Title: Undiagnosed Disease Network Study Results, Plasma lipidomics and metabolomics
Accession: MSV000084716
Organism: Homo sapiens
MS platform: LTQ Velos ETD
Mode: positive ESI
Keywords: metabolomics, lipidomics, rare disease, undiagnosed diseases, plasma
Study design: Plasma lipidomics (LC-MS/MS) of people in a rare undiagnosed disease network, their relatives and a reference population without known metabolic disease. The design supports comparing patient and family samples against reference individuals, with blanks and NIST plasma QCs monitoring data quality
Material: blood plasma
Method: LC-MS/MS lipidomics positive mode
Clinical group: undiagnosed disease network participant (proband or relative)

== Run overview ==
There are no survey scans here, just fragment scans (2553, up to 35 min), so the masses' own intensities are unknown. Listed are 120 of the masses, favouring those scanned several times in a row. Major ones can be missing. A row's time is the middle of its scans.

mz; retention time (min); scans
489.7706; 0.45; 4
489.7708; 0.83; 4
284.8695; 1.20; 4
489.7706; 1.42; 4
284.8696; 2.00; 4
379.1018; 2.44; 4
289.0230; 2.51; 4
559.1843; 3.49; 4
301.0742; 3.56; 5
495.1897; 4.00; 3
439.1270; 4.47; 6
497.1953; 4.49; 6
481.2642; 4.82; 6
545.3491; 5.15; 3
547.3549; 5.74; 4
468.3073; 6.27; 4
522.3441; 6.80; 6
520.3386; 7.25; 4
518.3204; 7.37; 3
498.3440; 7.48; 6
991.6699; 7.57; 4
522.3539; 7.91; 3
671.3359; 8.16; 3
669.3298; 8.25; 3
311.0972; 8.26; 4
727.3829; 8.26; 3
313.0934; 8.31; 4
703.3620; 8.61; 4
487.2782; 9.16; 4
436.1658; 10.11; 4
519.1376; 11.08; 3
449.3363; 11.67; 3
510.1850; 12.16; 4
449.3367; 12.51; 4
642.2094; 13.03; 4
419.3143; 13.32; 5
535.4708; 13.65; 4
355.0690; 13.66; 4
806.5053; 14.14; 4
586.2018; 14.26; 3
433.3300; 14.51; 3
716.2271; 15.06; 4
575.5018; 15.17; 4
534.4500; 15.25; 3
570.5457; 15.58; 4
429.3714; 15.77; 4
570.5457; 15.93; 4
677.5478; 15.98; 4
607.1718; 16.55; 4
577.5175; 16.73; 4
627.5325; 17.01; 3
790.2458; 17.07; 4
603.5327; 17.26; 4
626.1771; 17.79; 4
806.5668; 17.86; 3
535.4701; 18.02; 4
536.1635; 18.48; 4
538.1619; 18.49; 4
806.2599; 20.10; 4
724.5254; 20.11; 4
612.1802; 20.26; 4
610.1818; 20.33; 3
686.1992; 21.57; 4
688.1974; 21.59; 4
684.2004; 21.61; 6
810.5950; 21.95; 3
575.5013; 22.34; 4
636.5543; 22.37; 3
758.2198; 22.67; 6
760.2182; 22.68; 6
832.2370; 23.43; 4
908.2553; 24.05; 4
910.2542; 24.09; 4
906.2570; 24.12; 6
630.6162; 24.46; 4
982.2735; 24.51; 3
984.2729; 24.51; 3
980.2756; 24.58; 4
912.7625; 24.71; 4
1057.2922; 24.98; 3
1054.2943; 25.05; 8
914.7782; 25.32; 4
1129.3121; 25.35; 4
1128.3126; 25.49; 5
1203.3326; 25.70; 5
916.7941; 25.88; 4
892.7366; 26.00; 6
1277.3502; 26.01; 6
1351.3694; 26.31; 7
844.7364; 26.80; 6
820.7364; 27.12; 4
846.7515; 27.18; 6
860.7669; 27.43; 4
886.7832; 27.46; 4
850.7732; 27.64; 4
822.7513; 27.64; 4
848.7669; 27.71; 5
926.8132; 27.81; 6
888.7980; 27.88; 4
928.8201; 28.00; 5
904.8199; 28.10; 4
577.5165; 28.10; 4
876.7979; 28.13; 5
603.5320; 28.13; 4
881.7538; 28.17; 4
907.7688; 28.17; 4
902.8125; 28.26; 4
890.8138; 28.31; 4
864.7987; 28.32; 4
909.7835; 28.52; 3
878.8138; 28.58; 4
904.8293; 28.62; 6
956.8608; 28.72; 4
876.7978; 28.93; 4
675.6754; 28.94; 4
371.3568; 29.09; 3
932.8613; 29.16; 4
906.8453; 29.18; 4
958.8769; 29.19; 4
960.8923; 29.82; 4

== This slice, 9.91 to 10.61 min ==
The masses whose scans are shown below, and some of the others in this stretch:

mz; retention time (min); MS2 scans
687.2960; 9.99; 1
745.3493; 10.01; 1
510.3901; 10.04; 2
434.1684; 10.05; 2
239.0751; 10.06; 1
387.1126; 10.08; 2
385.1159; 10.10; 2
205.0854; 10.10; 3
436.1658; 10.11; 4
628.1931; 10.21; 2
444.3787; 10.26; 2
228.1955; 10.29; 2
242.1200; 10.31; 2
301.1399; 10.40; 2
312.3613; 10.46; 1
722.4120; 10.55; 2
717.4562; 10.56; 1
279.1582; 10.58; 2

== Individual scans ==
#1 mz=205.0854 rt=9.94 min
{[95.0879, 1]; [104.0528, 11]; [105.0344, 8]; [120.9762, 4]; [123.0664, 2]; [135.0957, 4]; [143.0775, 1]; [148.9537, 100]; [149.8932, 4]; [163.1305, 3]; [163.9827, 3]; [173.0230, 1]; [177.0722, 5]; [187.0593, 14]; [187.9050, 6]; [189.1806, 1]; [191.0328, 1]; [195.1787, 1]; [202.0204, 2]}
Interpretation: Best ion formula, uncertain: C12H13O3+. A better scan would help confirm this. Much of the strong signal is not assigned to this ion.

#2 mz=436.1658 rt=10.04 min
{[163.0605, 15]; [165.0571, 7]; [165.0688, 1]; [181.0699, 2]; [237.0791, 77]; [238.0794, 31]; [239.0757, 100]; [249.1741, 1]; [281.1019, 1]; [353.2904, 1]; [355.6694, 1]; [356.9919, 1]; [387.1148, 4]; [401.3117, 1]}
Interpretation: Best ion formula, uncertain: C24H23FN3O4+. A better scan would help confirm this.

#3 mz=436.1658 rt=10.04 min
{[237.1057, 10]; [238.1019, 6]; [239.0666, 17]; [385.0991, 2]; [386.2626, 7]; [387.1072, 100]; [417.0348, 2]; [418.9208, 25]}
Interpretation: Best ion formula, uncertain: C24H23FN3O4+. A better scan would help confirm this. Much of the strong signal is not assigned to this ion.

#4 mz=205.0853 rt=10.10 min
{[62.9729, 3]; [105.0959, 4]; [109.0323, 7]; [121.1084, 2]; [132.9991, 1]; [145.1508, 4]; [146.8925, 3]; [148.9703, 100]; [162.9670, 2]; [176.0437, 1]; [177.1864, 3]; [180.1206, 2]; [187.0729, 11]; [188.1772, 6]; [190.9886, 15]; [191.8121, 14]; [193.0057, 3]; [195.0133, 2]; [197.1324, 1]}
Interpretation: Best ion formula, uncertain: C12H13O3+. A better scan would help confirm this. Much of the strong signal is not assigned to this ion.

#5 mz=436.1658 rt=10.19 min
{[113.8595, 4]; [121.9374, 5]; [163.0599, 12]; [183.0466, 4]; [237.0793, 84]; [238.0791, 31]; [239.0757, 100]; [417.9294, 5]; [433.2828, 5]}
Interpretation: Best ion formula, uncertain: C24H23FN3O4+. (p = 0.69). Class: Camptothecins. A better scan would help confirm this.
Peak formulas, by exact mass: 237.0793: C12H12FNO3+• | 238.0791: C16H11FO+•

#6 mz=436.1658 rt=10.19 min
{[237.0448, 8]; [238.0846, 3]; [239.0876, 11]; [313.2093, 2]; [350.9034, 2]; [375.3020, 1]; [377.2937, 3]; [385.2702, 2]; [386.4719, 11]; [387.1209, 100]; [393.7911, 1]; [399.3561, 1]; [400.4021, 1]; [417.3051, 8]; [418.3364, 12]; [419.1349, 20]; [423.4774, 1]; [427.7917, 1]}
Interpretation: Best ion formula, uncertain: C24H23FN3O4+.

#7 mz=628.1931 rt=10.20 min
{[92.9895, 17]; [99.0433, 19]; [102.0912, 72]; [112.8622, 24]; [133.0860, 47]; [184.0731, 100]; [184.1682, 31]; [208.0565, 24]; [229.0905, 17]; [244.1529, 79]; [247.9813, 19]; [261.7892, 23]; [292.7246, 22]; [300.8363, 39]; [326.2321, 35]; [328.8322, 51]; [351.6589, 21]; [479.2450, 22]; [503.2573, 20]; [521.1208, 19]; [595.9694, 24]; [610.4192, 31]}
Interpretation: Likely siloxane background ion. A better scan would help confirm this. (p = 0.93)

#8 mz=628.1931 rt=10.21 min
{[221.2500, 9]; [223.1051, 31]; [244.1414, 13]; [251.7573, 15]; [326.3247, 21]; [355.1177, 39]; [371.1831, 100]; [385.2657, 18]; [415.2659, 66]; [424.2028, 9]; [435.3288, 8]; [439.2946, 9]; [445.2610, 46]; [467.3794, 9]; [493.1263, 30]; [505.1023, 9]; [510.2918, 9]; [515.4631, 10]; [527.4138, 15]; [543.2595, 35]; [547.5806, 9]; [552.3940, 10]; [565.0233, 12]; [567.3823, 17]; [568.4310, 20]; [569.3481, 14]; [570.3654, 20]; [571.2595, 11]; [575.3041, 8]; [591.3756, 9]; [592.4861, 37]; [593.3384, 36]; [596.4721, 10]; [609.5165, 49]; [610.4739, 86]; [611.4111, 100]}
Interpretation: Likely siloxane background ion. A better scan would help confirm this. (p = 0.93)

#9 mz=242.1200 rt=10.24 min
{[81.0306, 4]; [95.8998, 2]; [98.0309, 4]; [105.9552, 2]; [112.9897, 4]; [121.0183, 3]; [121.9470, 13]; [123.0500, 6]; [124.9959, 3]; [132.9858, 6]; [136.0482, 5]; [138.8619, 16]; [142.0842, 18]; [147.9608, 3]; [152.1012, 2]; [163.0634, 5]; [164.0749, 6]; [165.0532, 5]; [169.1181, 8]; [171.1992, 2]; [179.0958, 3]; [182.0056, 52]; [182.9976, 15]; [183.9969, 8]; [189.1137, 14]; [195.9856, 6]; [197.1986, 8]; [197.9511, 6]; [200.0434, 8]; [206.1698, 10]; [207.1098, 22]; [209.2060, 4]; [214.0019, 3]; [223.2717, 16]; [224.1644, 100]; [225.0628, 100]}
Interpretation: Best ion formula, uncertain: C12H20NO2S+. A better scan would help confirm this. Much of the strong signal is not assigned to this ion.

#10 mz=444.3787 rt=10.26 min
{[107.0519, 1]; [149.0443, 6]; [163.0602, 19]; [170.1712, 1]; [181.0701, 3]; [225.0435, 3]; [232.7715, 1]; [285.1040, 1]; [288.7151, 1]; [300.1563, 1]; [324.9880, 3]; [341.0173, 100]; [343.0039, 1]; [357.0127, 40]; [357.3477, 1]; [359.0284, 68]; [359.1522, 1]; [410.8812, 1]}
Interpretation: Likely siloxane background ion. (p = 0.95)

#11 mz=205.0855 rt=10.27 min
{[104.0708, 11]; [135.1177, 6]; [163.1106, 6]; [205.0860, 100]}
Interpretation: Best ion formula, uncertain: C12H13O3+. A better scan would help confirm this.

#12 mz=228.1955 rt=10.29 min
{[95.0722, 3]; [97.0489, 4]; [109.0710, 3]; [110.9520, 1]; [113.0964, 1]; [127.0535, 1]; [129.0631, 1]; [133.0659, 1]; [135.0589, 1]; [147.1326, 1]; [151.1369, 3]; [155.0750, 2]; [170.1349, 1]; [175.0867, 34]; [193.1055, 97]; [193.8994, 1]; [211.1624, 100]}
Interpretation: Best ion formula, uncertain: C13H26NO2+. Much of the strong signal is not assigned to this ion.

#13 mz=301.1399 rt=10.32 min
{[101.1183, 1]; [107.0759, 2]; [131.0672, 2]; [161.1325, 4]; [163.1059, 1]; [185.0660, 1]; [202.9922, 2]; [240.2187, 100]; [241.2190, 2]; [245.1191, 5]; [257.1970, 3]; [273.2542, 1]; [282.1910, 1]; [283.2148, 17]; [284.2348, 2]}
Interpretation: Best ion formula, uncertain: C16H22NaO4+. A better scan would help confirm this.

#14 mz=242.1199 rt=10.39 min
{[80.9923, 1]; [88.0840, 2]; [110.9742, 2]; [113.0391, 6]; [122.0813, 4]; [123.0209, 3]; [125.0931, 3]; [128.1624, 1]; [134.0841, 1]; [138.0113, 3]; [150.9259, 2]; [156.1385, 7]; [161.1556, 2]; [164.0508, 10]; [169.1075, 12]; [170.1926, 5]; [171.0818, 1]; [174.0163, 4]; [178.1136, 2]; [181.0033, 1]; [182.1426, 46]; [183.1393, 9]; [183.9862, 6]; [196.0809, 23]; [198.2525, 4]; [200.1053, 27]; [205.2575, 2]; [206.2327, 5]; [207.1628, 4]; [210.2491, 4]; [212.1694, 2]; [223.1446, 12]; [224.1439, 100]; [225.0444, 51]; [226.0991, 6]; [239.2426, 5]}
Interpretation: Best ion formula, uncertain: C12H20NO2S+. A better scan would help confirm this. Much of the strong signal is not assigned to this ion.

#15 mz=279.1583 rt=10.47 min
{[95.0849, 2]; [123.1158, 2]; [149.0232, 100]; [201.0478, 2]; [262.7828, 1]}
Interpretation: Likely formula C16H22O4 ([M+H]+, ion C16H23O4+). (p = 0.97). Class: Benzene and substituted derivatives.
Peak formulas, by exact mass: 149.0232: C8H5O3+

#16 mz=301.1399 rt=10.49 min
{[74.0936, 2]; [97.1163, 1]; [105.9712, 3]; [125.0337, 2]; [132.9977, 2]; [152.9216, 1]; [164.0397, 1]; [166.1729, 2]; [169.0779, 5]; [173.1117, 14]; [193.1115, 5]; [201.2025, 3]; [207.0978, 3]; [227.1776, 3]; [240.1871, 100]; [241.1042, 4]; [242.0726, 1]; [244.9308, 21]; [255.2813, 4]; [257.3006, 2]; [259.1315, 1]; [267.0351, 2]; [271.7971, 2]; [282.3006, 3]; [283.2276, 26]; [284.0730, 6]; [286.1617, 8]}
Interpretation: The ion is C16H22NaO4+. This ion alone may not settle the call.

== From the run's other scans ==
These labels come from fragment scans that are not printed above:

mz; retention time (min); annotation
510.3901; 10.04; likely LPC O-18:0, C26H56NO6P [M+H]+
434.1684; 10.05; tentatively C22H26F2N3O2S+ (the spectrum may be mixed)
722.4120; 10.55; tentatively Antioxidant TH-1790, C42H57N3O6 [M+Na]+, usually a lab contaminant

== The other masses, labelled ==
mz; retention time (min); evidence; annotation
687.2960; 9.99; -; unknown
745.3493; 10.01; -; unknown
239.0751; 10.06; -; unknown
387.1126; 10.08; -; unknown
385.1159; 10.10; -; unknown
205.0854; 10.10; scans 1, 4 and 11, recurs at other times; tentatively C12H13O3+ (the spectrum may be mixed) (perhaps background, or a peak's tail)
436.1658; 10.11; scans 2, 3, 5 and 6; tentatively C24H23FN3O4+
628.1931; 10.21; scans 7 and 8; probably a siloxane background ion
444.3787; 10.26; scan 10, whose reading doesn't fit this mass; unknown
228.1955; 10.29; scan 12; tentatively C13H26NO2+ (the spectrum may be mixed)
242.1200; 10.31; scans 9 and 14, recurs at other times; tentatively C12H20NO2S+ (the spectrum may be mixed) (perhaps background, or a peak's tail)
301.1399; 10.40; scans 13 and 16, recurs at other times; tentatively C16H22NaO4+ (perhaps background, or a peak's tail)
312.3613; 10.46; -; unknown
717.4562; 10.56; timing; probably [M+NH4]+ of the molecule that gives 722.4120 (tentatively Antioxidant TH-1790), usually a lab contaminant
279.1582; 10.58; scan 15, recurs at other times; probably C16H22O4 [M+H]+ (perhaps background, or a peak's tail)

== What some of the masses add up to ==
- At 10.55 min, 2 masses probably come from one molecule, tentatively Antioxidant TH-1790 (C42H57N3O6), usually a lab contaminant: 722.4120 [M+Na]+ and 717.4562 [M+NH4]+.